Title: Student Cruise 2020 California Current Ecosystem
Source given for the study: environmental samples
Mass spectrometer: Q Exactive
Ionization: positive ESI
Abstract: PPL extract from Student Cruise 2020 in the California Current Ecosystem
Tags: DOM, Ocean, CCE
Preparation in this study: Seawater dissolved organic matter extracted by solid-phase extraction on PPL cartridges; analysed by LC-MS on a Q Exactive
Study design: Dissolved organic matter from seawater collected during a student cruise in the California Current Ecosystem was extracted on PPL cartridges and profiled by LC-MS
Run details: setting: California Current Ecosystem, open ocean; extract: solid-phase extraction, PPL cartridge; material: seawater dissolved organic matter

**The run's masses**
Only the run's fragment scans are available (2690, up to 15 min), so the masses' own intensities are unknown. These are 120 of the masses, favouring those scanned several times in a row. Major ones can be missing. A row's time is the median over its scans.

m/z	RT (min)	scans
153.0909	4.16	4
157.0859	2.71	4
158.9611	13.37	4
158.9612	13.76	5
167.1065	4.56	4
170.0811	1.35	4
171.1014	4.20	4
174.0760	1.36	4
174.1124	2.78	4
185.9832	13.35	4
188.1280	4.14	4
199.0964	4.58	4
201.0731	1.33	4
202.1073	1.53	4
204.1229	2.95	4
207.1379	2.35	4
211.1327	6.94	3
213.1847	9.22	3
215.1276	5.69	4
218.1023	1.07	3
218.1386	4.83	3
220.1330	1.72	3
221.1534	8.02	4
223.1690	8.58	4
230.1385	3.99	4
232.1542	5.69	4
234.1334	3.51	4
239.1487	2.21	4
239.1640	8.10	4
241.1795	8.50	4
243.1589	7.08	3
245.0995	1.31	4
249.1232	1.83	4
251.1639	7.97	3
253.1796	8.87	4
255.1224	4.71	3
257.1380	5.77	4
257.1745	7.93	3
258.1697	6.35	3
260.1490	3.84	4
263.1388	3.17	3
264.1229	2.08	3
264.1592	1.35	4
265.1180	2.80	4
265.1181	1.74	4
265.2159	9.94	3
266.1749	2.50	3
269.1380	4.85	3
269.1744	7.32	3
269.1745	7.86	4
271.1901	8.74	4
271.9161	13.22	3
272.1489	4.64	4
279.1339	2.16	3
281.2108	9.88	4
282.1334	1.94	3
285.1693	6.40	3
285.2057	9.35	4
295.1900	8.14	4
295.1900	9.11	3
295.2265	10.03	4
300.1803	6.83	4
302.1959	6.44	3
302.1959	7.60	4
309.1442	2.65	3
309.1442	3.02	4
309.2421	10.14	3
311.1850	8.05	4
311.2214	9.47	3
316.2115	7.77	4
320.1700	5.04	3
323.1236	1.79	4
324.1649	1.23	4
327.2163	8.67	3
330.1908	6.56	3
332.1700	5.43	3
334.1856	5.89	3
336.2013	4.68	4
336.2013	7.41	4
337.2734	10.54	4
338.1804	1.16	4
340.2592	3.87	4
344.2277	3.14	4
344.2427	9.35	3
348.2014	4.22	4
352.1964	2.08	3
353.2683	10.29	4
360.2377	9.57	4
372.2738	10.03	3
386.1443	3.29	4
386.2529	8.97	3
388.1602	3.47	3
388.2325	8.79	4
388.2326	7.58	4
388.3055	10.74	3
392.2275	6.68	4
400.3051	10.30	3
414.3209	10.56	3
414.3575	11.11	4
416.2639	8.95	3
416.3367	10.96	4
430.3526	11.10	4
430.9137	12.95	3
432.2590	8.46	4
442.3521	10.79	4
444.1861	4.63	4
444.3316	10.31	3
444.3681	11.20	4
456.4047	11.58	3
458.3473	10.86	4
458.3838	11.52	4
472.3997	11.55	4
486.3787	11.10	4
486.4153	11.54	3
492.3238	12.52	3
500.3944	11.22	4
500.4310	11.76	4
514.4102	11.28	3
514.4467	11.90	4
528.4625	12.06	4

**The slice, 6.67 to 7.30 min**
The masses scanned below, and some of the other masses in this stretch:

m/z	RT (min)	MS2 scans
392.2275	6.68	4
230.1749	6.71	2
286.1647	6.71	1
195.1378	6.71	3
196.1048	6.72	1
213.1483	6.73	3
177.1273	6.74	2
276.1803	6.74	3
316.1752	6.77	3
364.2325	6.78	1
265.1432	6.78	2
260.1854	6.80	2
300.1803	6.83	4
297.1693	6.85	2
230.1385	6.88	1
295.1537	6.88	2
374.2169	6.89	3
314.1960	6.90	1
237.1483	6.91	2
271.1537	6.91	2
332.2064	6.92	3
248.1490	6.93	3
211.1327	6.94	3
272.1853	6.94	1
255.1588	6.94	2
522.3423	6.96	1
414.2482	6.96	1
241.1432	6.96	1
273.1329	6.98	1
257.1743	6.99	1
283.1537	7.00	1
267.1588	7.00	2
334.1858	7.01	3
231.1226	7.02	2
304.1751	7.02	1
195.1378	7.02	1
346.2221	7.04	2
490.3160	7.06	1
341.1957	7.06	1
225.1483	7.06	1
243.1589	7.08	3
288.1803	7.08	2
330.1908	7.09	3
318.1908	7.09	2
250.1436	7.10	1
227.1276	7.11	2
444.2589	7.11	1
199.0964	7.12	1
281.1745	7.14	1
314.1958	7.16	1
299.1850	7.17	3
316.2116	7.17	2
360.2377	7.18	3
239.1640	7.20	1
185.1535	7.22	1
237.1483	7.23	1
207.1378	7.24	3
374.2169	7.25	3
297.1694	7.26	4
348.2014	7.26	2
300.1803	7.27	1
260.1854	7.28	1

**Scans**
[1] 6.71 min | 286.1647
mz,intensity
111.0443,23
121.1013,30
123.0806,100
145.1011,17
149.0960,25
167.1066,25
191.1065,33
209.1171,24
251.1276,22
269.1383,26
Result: The ion is C14H24NO5+.
Fragment ions:
- 269.1383: C14H21O5+ (loss of NH3)
- 251.1276: C14H19O4+ (loss of H2O + NH3)
- 209.1171: C12H17O3+ (loss of C2H7NO2)
- 191.1065: C12H15O2+
- 167.1066: C10H15O2+ (loss of C4H9NO3)
- 149.0960: C10H13O+ (loss of C4H11NO4)
- 145.1011: C11H13+
- 111.0443: C6H7O2+ (loss of C8H17NO3)

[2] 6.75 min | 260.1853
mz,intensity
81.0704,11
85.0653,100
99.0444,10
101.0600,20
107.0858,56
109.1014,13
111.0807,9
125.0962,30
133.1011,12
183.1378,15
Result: The ion is C13H26NO4+.
Fragment ions:
- 183.1378: C11H19O2+ (loss of C2H7NO2)
- 111.0807: C7H11O+ (loss of C6H15NO3)
- 109.1014: C8H13+ (loss of C5H13NO4)
- 107.0858: C8H11+
- 101.0600: C5H9O2+ (loss of C8H17NO2)
- 99.0444: C5H7O2+ (loss of C8H19NO2)
- 85.0653: C5H9O+ (loss of C8H17NO3)
- 81.0704: C6H9+ (loss of C7H17NO4)

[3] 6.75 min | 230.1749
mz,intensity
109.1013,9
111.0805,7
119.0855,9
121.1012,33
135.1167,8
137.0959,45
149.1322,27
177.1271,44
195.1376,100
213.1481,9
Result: Likely formula C12H20O3 ([M+NH4]+, ion C12H24NO3+). Class: Lactones.
Fragment ions:
- 213.1481: C12H21O3+ (loss of NH3)
- 195.1376: C12H19O2+ (loss of H2O + NH3)
- 177.1271: C12H17O+ (loss of 2 H2O + NH3)
- 149.1322: C11H17+
- 119.0855: C9H11+
- 111.0805: C7H11O+ (loss of C5H13NO2)
- 109.1013: C8H13+ (loss of C4H11NO3)

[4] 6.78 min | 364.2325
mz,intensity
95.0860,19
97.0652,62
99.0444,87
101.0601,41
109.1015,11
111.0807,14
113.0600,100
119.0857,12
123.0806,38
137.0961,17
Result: Likely formula C17H30O7 ([M+NH4]+, ion C17H34NO7+).
Fragment ions:
- 119.0857: C9H11+
- 113.0600: C6H9O2+
- 111.0807: C7H11O+
- 109.1015: C8H13+
- 101.0601: C5H9O2+
- 99.0444: C5H7O2+
- 97.0652: C6H9O+
- 95.0860: C7H11+

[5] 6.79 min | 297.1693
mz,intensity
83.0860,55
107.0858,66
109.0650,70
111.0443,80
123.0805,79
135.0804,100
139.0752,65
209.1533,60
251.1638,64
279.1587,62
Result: The ion is C16H25O5+.
Fragment ions:
- 279.1587: C16H23O4+ (loss of H2O)
- 251.1638: C15H23O3+ (loss of CH2O2)
- 209.1533: C13H21O2+ (loss of C3H4O3)
- 139.0752: C8H11O2+ (loss of C8H14O3)
- 135.0804: C9H11O+ (loss of C7H14O4)
- 111.0443: C6H7O2+ (loss of C10H18O3)
- 109.0650: C7H9O+ (loss of C9H16O4)
- 107.0858: C8H11+ (loss of C8H14O5)
- 83.0860: C6H11+

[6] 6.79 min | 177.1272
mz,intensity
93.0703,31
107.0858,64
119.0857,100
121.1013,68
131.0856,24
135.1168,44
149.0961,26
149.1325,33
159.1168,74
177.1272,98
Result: Elutes with scan 3, and together they fit one molecule, C12H20O3, as [M+NH4]+ there and [M+H-2H2O]+ here. The ion is then C12H17O+.
Fragment ions:
- 177.1272: C12H17O+ precursor
- 159.1168: C12H15+ (loss of H2O)
- 149.1325: C11H17+ (loss of CO)
- 149.0961: C10H13O+ (loss of C2H4)
- 131.0856: C10H11+ (loss of C2H6O)
- 119.0857: C9H11+ (loss of C3H6O)
- 107.0858: C8H11+ (loss of C4H6O)
- 93.0703: C7H9+ (loss of C5H8O)

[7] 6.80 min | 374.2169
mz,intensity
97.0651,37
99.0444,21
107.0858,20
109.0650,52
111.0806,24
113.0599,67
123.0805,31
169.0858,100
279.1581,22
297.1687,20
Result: The ion is C18H32NO7+.
Fragment ions:
- 169.0858: C9H13O3+
- 113.0599: C6H9O2+
- 111.0806: C7H11O+
- 109.0650: C7H9O+
- 107.0858: C8H11+
- 99.0444: C5H7O2+
- 97.0651: C6H9O+

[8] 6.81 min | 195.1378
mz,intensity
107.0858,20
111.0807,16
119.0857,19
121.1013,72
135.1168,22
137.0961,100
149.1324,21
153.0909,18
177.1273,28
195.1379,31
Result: Comes out with scan 3, and the two masses fit one molecule, C12H20O3, as [M+NH4]+ there and [M+H-H2O]+ here. The ion is then C12H19O2+.
Fragment ions:
- 195.1379: C12H19O2+ precursor
- 177.1273: C12H17O+ (loss of H2O)
- 153.0909: C9H13O2+ (loss of C3H6)
- 149.1324: C11H17+ (loss of CH2O2)
- 119.0857: C9H11+ (loss of C3H8O2)
- 111.0807: C7H11O+ (loss of C5H8O)
- 107.0858: C8H11+ (loss of C4H8O2)

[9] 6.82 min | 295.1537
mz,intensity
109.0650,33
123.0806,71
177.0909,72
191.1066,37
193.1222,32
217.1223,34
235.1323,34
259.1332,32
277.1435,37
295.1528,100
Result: Ion formula probably C16H23O5+.
Fragment ions:
- 295.1528: C16H23O5+ precursor
- 277.1435: C16H21O4+ (loss of H2O)
- 259.1332: C16H19O3+ (loss of 2 H2O)
- 235.1323: C14H19O3+ (loss of C2H4O2)
- 217.1223: C14H17O2+ (loss of C2H6O3)
- 193.1222: C12H17O2+ (loss of C4H6O3)
- 191.1066: C12H15O2+ (loss of C4H8O3)
- 177.0909: C11H13O2+ (loss of C5H10O3)
- 109.0650: C7H9O+ (loss of C9H14O4)

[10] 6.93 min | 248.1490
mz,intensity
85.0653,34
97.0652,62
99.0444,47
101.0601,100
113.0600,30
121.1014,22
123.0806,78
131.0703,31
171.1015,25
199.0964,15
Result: Likely formula C11H18O5 ([M+NH4]+, ion C11H22NO5+).
Fragment ions:
- 199.0964: C10H15O4+
- 171.1015: C9H15O3+ (loss of C2H7NO2)
- 131.0703: C6H11O3+ (loss of C5H11NO2)
- 113.0600: C6H9O2+ (loss of C5H13NO3)
- 101.0601: C5H9O2+ (loss of C6H13NO3)
- 99.0444: C5H7O2+ (loss of C6H15NO3)
- 97.0652: C6H9O+ (loss of C5H13NO4)
- 85.0653: C5H9O+ (loss of C6H13NO4)

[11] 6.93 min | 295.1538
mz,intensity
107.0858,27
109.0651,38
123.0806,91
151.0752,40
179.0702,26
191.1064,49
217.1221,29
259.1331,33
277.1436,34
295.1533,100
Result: Ion formula probably C16H23O5+.
Fragment ions:
- 295.1533: C16H23O5+ precursor
- 277.1436: C16H21O4+ (loss of H2O)
- 259.1331: C16H19O3+ (loss of 2 H2O)
- 217.1221: C14H17O2+ (loss of C2H6O3)
- 191.1064: C12H15O2+ (loss of C4H8O3)
- 179.0702: C10H11O3+ (loss of C6H12O2)
- 151.0752: C9H11O2+ (loss of C7H12O3)
- 109.0651: C7H9O+ (loss of C9H14O4)
- 107.0858: C8H11+ (loss of C8H12O5)

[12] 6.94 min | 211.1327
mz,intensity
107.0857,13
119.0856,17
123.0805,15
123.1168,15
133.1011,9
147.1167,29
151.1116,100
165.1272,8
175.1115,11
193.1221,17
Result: The ion is C12H19O3+.
Fragment ions:
- 193.1221: C12H17O2+ (loss of H2O)
- 175.1115: C12H15O+ (loss of 2 H2O)
- 165.1272: C11H17O+ (loss of CH2O2)
- 151.1116: C10H15O+ (loss of C2H4O2)
- 147.1167: C11H15+ (loss of CH2O2 + H2O)
- 119.0856: C9H11+ (loss of C3H8O3)
- 107.0857: C8H11+ (loss of C4H8O3)

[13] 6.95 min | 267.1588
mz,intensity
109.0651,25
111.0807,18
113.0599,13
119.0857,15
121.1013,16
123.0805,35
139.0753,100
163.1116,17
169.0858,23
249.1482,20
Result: The ion is C15H23O4+.
Fragment ions:
- 249.1482: C15H21O3+ (loss of H2O)
- 169.0858: C9H13O3+ (loss of C6H10O)
- 163.1116: C11H15O+ (loss of C4H8O3)
- 139.0753: C8H11O2+ (loss of C7H12O2)
- 119.0857: C9H11+ (loss of C6H12O4)
- 113.0599: C6H9O2+ (loss of C9H14O2)
- 111.0807: C7H11O+ (loss of C8H12O3)
- 109.0651: C7H9O+ (loss of C8H14O3)

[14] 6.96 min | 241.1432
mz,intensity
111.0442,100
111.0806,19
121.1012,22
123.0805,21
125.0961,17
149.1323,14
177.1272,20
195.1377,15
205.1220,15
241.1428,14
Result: The ion is C13H21O4+.
Fragment ions:
- 241.1428: C13H21O4+ precursor
- 205.1220: C13H17O2+ (loss of 2 H2O)
- 195.1377: C12H19O2+ (loss of CH2O2)
- 177.1272: C12H17O+ (loss of CH2O2 + H2O)
- 149.1323: C11H17+ (loss of C2H4O4)
- 111.0806: C7H11O+ (loss of C6H10O3)
- 111.0442: C6H7O2+ (loss of C7H14O2)

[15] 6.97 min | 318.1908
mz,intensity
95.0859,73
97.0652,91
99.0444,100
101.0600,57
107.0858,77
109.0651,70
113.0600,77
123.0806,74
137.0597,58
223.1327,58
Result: Ion formula probably C15H28NO6+.
Fragment ions:
- 223.1327: C13H19O3+
- 137.0597: C8H9O2+
- 113.0600: C6H9O2+
- 109.0651: C7H9O+
- 107.0858: C8H11+
- 101.0600: C5H9O2+
- 99.0444: C5H7O2+
- 97.0652: C6H9O+
- 95.0859: C7H11+

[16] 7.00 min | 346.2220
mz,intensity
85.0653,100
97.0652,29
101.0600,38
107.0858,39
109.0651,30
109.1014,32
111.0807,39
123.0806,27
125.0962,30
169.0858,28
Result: The ion is C17H32NO6+.
Fragment ions:
- 169.0858: C9H13O3+ (loss of C8H19NO3)
- 111.0807: C7H11O+
- 109.1014: C8H13+
- 109.0651: C7H9O+
- 107.0858: C8H11+
- 101.0600: C5H9O2+
- 97.0652: C6H9O+
- 85.0653: C5H9O+

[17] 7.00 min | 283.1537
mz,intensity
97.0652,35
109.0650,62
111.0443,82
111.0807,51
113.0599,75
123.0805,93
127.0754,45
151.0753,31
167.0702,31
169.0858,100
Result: The ion is C15H23O5+.
Fragment ions:
- 169.0858: C9H13O3+ (loss of C6H10O2)
- 167.0702: C9H11O3+ (loss of C6H12O2)
- 151.0753: C9H11O2+ (loss of C6H12O3)
- 127.0754: C7H11O2+ (loss of C8H12O3)
- 113.0599: C6H9O2+ (loss of C9H14O3)
- 111.0807: C7H11O+ (loss of C8H12O4)
- 111.0443: C6H7O2+ (loss of C9H16O3)
- 109.0650: C7H9O+ (loss of C8H14O4)
- 97.0652: C6H9O+ (loss of C9H14O4)

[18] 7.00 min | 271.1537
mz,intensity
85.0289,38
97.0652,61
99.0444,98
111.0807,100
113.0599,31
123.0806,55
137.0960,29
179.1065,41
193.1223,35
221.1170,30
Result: Likely formula C14H22O5 ([M+H]+, ion C14H23O5+).
Fragment ions:
- 221.1170: C13H17O3+
- 193.1223: C12H17O2+ (loss of C2H6O3)
- 179.1065: C11H15O2+ (loss of C3H8O3)
- 113.0599: C6H9O2+ (loss of C8H14O3)
- 111.0807: C7H11O+ (loss of C7H12O4)
- 99.0444: C5H7O2+ (loss of C9H16O3)
- 97.0652: C6H9O+ (loss of C8H14O4)
- 85.0289: C4H5O2+ (loss of C10H18O3)

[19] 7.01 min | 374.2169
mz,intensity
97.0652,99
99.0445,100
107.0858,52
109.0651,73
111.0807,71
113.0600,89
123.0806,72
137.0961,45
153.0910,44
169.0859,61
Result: The ion is C18H32NO7+.
Fragment ions:
- 169.0859: C9H13O3+
- 153.0910: C9H13O2+
- 113.0600: C6H9O2+
- 111.0807: C7H11O+
- 109.0651: C7H9O+
- 107.0858: C8H11+
- 99.0445: C5H7O2+
- 97.0652: C6H9O+

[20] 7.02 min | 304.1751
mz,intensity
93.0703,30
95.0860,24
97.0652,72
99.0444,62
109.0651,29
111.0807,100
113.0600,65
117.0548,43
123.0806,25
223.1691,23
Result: Likely formula C14H22O6 ([M+NH4]+, ion C14H26NO6+).
Fragment ions:
- 117.0548: C5H9O3+ (loss of C9H17NO3)
- 113.0600: C6H9O2+ (loss of C8H17NO4)
- 111.0807: C7H11O+ (loss of C7H15NO5)
- 109.0651: C7H9O+ (loss of C7H17NO5)
- 99.0444: C5H7O2+
- 97.0652: C6H9O+
- 95.0860: C7H11+
- 93.0703: C7H9+

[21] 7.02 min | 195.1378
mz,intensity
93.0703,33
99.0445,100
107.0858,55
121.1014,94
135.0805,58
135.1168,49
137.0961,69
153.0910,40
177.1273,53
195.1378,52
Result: The ion is C12H19O2+.
Fragment ions:
- 195.1378: C12H19O2+ precursor
- 177.1273: C12H17O+ (loss of H2O)
- 153.0910: C9H13O2+ (loss of C3H6)
- 135.0805: C9H11O+ (loss of C3H8O)
- 107.0858: C8H11+ (loss of C4H8O2)
- 99.0445: C5H7O2+ (loss of C7H12)
- 93.0703: C7H9+ (loss of C5H10O2)

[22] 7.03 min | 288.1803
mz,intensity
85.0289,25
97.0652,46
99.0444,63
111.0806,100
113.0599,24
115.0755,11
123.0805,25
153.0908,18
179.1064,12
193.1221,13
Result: The ion is C14H26NO5+.
Fragment ions:
- 193.1221: C12H17O2+
- 179.1064: C11H15O2+
- 153.0908: C9H13O2+ (loss of C5H13NO3)
- 115.0755: C6H11O2+ (loss of C8H15NO3)
- 113.0599: C6H9O2+ (loss of C8H17NO3)
- 111.0806: C7H11O+ (loss of C7H15NO4)
- 99.0444: C5H7O2+ (loss of C9H19NO3)
- 97.0652: C6H9O+ (loss of C8H17NO4)
- 85.0289: C4H5O2+

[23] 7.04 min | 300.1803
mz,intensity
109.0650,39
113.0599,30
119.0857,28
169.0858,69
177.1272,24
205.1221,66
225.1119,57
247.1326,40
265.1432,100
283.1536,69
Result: Likely formula C15H22O5 ([M+NH4]+, ion C15H26NO5+).
Fragment ions:
- 283.1536: C15H23O5+ (loss of NH3)
- 265.1432: C15H21O4+ (loss of H2O + NH3)
- 247.1326: C15H19O3+ (loss of 2 H2O + NH3)
- 225.1119: C12H17O4+ (loss of C3H9NO)
- 205.1221: C13H17O2+
- 177.1272: C12H17O+ (loss of C3H9NO4)
- 169.0858: C9H13O3+ (loss of C6H13NO2)
- 119.0857: C9H11+ (loss of C6H15NO5)
- 113.0599: C6H9O2+ (loss of C9H17NO3)
- 109.0650: C7H9O+ (loss of C8H17NO4)

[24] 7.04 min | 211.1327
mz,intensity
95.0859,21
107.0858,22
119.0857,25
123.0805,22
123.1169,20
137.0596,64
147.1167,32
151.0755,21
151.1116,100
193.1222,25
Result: The ion is C12H19O3+.
Fragment ions:
- 193.1222: C12H17O2+ (loss of H2O)
- 151.1116: C10H15O+ (loss of C2H4O2)
- 151.0755: C9H11O2+ (loss of C3H8O)
- 147.1167: C11H15+ (loss of CH2O2 + H2O)
- 137.0596: C8H9O2+ (loss of C4H10O)
- 119.0857: C9H11+ (loss of C3H8O3)
- 107.0858: C8H11+ (loss of C4H8O3)
- 95.0859: C7H11+ (loss of C5H8O3)

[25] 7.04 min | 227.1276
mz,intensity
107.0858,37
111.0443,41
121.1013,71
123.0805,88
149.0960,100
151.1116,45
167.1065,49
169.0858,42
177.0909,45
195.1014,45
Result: Likely formula C12H18O4 ([M+H]+, ion C12H19O4+).
Fragment ions:
- 195.1014: C11H15O3+ (loss of CH4O)
- 177.0909: C11H13O2+
- 169.0858: C9H13O3+ (loss of C3H6O)
- 167.1065: C10H15O2+ (loss of C2H4O2)
- 151.1116: C10H15O+ (loss of C2H4O3)
- 149.0960: C10H13O+ (loss of C2H6O3)
- 111.0443: C6H7O2+ (loss of C6H12O2)
- 107.0858: C8H11+ (loss of C4H8O4)

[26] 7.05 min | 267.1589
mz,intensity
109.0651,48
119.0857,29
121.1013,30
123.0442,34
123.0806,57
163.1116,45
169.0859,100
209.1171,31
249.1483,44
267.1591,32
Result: The ion is C15H23O4+.
Fragment ions:
- 267.1591: C15H23O4+ precursor
- 249.1483: C15H21O3+ (loss of H2O)
- 209.1171: C12H17O3+ (loss of C3H6O)
- 169.0859: C9H13O3+ (loss of C6H10O)
- 163.1116: C11H15O+ (loss of C4H8O3)
- 123.0442: C7H7O2+ (loss of C8H16O2)
- 119.0857: C9H11+ (loss of C6H12O4)
- 109.0651: C7H9O+ (loss of C8H14O3)

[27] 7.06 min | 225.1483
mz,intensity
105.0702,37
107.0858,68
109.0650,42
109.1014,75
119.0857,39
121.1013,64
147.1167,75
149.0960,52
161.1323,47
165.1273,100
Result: Likely formula C13H20O3 ([M+H]+, ion C13H21O3+).
Fragment ions:
- 165.1273: C11H17O+ (loss of C2H4O2)
- 161.1323: C12H17+ (loss of CH2O2 + H2O)
- 149.0960: C10H13O+ (loss of C3H8O2)
- 147.1167: C11H15+ (loss of C2H6O3)
- 119.0857: C9H11+ (loss of C4H10O3)
- 109.1014: C8H13+ (loss of C5H8O3)
- 109.0650: C7H9O+ (loss of C6H12O2)
- 107.0858: C8H11+ (loss of C5H10O3)
- 105.0702: C8H9+ (loss of C5H12O3)

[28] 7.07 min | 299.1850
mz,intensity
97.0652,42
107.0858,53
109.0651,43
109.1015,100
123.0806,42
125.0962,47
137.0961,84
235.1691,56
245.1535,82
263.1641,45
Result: The ion is C16H27O5+.
Fragment ions:
- 263.1641: C16H23O3+ (loss of 2 H2O)
- 245.1535: C16H21O2+ (loss of 3 H2O)
- 235.1691: C15H23O2+ (loss of CH2O2 + H2O)
- 109.1015: C8H13+ (loss of C8H14O5)
- 109.0651: C7H9O+ (loss of C9H18O4)
- 107.0858: C8H11+ (loss of C8H16O5)
- 97.0652: C6H9O+

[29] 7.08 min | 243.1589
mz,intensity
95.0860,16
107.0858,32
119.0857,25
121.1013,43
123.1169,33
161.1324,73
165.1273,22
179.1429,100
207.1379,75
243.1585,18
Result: Likely formula C13H22O4 ([M+H]+, ion C13H23O4+).
Fragment ions:
- 243.1585: C13H23O4+ precursor
- 207.1379: C13H19O2+ (loss of 2 H2O)
- 179.1429: C12H19O+ (loss of CH2O2 + H2O)
- 165.1273: C11H17O+ (loss of C2H6O3)
- 161.1324: C12H17+
- 119.0857: C9H11+
- 107.0858: C8H11+ (loss of C5H12O4)
- 95.0860: C7H11+ (loss of C6H12O4)

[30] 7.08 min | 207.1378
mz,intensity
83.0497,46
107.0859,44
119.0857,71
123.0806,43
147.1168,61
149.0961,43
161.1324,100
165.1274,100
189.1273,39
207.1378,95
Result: The ion is C13H19O2+.
Fragment ions:
- 207.1378: C13H19O2+ precursor
- 189.1273: C13H17O+ (loss of H2O)
- 165.1274: C11H17O+ (loss of C2H2O)
- 161.1324: C12H17+ (loss of CH2O2)
- 149.0961: C10H13O+ (loss of C3H6O)
- 147.1168: C11H15+ (loss of C2H4O2)
- 119.0857: C9H11+ (loss of C4H8O2)
- 107.0859: C8H11+ (loss of C5H8O2)
- 83.0497: C5H7O+ (loss of C8H12O)

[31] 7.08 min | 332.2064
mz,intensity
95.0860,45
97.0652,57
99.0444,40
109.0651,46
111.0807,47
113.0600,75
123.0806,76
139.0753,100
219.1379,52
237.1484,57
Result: Likely formula C16H26O6 ([M+NH4]+, ion C16H30NO6+).
Fragment ions:
- 237.1484: C14H21O3+
- 219.1379: C14H19O2+
- 139.0753: C8H11O2+ (loss of C8H19NO4)
- 113.0600: C6H9O2+
- 111.0807: C7H11O+
- 109.0651: C7H9O+
- 99.0444: C5H7O2+
- 97.0652: C6H9O+
- 95.0860: C7H11+

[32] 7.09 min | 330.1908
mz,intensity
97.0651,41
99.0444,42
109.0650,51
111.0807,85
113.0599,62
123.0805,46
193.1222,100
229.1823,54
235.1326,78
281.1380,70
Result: The ion is C16H28NO6+.
Fragment ions:
- 281.1380: C15H21O5+
- 235.1326: C14H19O3+
- 193.1222: C12H17O2+ (loss of C4H11NO4)
- 113.0599: C6H9O2+
- 111.0807: C7H11O+
- 109.0650: C7H9O+
- 99.0444: C5H7O2+
- 97.0651: C6H9O+

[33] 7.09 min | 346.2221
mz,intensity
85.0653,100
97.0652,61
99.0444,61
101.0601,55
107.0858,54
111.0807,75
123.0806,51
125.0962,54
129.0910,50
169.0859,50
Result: The ion is C17H32NO6+.
Fragment ions:
- 169.0859: C9H13O3+ (loss of C8H19NO3)
- 129.0910: C7H13O2+
- 111.0807: C7H11O+
- 107.0858: C8H11+
- 101.0601: C5H9O2+
- 99.0444: C5H7O2+
- 97.0652: C6H9O+
- 85.0653: C5H9O+

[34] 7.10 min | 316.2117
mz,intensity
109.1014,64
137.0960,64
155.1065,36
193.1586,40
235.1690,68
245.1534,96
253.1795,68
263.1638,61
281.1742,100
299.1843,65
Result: The ion is C16H30NO5+.
Fragment ions:
- 281.1742: C16H25O4+ (loss of H2O + NH3)
- 263.1638: C16H23O3+ (loss of 2 H2O + NH3)
- 253.1795: C15H25O3+ (loss of CH5NO2)
- 245.1534: C16H21O2+
- 235.1690: C15H23O2+
- 193.1586: C13H21O+ (loss of C3H9NO4)
- 155.1065: C9H15O2+ (loss of C7H15NO3)
- 109.1014: C8H13+

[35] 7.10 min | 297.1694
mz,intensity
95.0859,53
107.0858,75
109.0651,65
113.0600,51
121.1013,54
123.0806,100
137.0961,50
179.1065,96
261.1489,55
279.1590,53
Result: The ion is C16H25O5+.
Fragment ions:
- 279.1590: C16H23O4+ (loss of H2O)
- 261.1489: C16H21O3+ (loss of 2 H2O)
- 179.1065: C11H15O2+ (loss of C5H10O3)
- 113.0600: C6H9O2+ (loss of C10H16O3)
- 109.0651: C7H9O+ (loss of C9H16O4)
- 107.0858: C8H11+ (loss of C8H14O5)
- 95.0859: C7H11+

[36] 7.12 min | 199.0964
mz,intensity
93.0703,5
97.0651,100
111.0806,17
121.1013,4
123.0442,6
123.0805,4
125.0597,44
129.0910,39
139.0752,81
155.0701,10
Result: The ion is C10H15O4+.
Fragment ions:
- 155.0701: C8H11O3+ (loss of C2H4O)
- 139.0752: C8H11O2+ (loss of C2H4O2)
- 129.0910: C7H13O2+ (loss of C3H2O2)
- 125.0597: C7H9O2+ (loss of C3H6O2)
- 123.0442: C7H7O2+ (loss of C3H8O2)
- 111.0806: C7H11O+ (loss of C3H4O3)
- 97.0651: C6H9O+ (loss of C4H6O3)
- 93.0703: C7H9+ (loss of C3H6O4)

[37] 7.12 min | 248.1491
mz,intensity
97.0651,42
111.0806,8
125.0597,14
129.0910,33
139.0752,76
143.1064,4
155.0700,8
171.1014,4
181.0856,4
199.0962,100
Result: Likely formula C11H18O5 ([M+NH4]+, ion C11H22NO5+).
Fragment ions:
- 199.0962: C10H15O4+
- 181.0856: C10H13O3+
- 155.0700: C8H11O3+
- 139.0752: C8H11O2+
- 129.0910: C7H13O2+ (loss of C4H9NO3)
- 125.0597: C7H9O2+
- 111.0806: C7H11O+ (loss of C4H11NO4)
- 97.0651: C6H9O+ (loss of C5H13NO4)

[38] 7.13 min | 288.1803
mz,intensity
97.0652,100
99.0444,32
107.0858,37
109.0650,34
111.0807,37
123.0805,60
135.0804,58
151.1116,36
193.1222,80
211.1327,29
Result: The ion is C14H26NO5+.
Fragment ions:
- 211.1327: C12H19O3+ (loss of C2H7NO2)
- 193.1222: C12H17O2+
- 151.1116: C10H15O+ (loss of C4H11NO4)
- 135.0804: C9H11O+
- 111.0807: C7H11O+ (loss of C7H15NO4)
- 109.0650: C7H9O+ (loss of C7H17NO4)
- 107.0858: C8H11+ (loss of C6H15NO5)
- 99.0444: C5H7O2+ (loss of C9H19NO3)
- 97.0652: C6H9O+ (loss of C8H17NO4)

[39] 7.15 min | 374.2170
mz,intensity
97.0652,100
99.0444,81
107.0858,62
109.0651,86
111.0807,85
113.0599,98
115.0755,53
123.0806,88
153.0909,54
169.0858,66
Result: The ion is C18H32NO7+.
Fragment ions:
- 169.0858: C9H13O3+
- 153.0909: C9H13O2+
- 115.0755: C6H11O2+
- 113.0599: C6H9O2+
- 111.0807: C7H11O+
- 109.0651: C7H9O+
- 107.0858: C8H11+
- 99.0444: C5H7O2+
- 97.0652: C6H9O+

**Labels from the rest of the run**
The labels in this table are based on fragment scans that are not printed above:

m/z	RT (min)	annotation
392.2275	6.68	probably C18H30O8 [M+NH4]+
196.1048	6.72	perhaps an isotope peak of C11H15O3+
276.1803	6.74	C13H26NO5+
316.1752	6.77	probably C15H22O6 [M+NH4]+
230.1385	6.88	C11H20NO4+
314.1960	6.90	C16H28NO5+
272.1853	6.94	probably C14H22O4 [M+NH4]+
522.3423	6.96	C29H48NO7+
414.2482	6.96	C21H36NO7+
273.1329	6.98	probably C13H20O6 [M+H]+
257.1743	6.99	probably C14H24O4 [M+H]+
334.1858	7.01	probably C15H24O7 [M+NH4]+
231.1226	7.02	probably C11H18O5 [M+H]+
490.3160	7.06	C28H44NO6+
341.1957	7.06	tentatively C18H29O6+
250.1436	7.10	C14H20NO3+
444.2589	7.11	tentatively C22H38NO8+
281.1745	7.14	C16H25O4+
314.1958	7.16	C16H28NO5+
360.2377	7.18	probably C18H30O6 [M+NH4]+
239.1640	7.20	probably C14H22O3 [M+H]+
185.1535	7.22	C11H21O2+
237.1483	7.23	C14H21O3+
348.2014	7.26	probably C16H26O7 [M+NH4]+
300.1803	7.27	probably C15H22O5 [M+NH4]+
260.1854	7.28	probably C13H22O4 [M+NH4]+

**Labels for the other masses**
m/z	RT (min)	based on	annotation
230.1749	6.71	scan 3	probably C12H20O3 [M+NH4]+
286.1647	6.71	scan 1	C14H24NO5+
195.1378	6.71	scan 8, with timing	probably [M+H-H2O]+ of the molecule that gives 230.1749 (C12H20O3)
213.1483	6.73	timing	probably [M+H]+ of the molecule that gives 230.1749 (C12H20O3)
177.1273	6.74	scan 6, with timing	probably [M+H-2H2O]+ of the molecule that gives 230.1749 (C12H20O3)
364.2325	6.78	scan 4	probably C17H30O7 [M+NH4]+
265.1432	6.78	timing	probably [M+H-H2O]+ of the molecule that gives 300.1803 (C15H22O5)
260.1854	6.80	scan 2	C13H26NO4+
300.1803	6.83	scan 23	probably C15H22O5 [M+NH4]+
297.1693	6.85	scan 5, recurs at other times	C16H25O5+ (perhaps background, or a peak's tail)
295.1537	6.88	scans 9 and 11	tentatively C16H23O5+
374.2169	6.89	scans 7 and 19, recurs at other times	C18H32NO7+ (perhaps background, or a peak's tail)
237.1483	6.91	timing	probably [M+H-H2O]+ of the molecule that gives 272.1853 (C14H22O4)
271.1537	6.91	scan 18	probably C14H22O5 [M+H]+
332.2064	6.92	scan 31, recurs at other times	probably C16H26O6 [M+NH4]+ (perhaps background, or a peak's tail)
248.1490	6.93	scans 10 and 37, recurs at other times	probably C11H18O5 [M+NH4]+ (perhaps background, or a peak's tail)
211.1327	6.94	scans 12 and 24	C12H19O3+
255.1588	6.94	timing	probably [M+H]+ of the molecule that gives 272.1853 (C14H22O4)
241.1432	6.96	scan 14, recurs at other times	C13H21O4+ (perhaps background, or a peak's tail)
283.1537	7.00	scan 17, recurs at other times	C15H23O5+ (perhaps background, or a peak's tail)
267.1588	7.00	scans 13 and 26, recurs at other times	C15H23O4+ (perhaps background, or a peak's tail)
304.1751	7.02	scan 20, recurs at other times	probably C14H22O6 [M+NH4]+ (perhaps background, or a peak's tail)
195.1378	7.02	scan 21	C12H19O2+
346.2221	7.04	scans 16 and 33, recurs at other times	C17H32NO6+ (perhaps background, or a peak's tail)
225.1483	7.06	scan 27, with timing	probably [M+H-H2O]+ of the molecule that gives 243.1589 (C13H22O4)
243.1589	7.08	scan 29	probably C13H22O4 [M+H]+
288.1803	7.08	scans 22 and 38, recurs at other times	C14H26NO5+ (perhaps background, or a peak's tail)
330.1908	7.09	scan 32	C16H28NO6+
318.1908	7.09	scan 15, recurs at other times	tentatively C15H28NO6+ (perhaps background, or a peak's tail)
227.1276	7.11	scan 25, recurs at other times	probably C12H18O4 [M+H]+ (perhaps background, or a peak's tail)
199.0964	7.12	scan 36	C10H15O4+
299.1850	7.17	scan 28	C16H27O5+
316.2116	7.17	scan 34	C16H30NO5+
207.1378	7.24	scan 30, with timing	probably [M+H-2H2O]+ of the molecule that gives 260.1854 (C13H22O4)
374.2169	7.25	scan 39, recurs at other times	C18H32NO7+ (perhaps background, or a peak's tail)
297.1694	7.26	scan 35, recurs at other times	C16H25O5+ (perhaps background, or a peak's tail)

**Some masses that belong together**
- At 6.71 min, 4 masses probably come from one molecule, C12H20O3: 230.1749 [M+NH4]+, 213.1483 [M+H]+, 195.1378 [M+H-H2O]+ and 177.1273 [M+H-2H2O]+.
- At 6.83 min, 2 masses probably come from one molecule, C15H22O5: 300.1803 [M+NH4]+ and 265.1432 [M+H-H2O]+.
- At 6.94 min, 3 masses probably come from one molecule, C14H22O4: 272.1853 [M+NH4]+, 255.1588 [M+H]+ and 237.1483 [M+H-H2O]+.
- At 7.08 min, 2 masses probably come from one molecule, C13H22O4: 243.1589 [M+H]+ and 225.1483 [M+H-H2O]+.
- At 7.28 min, 2 masses probably come from one molecule, C13H22O4: 260.1854 [M+NH4]+ and 207.1378 [M+H-2H2O]+.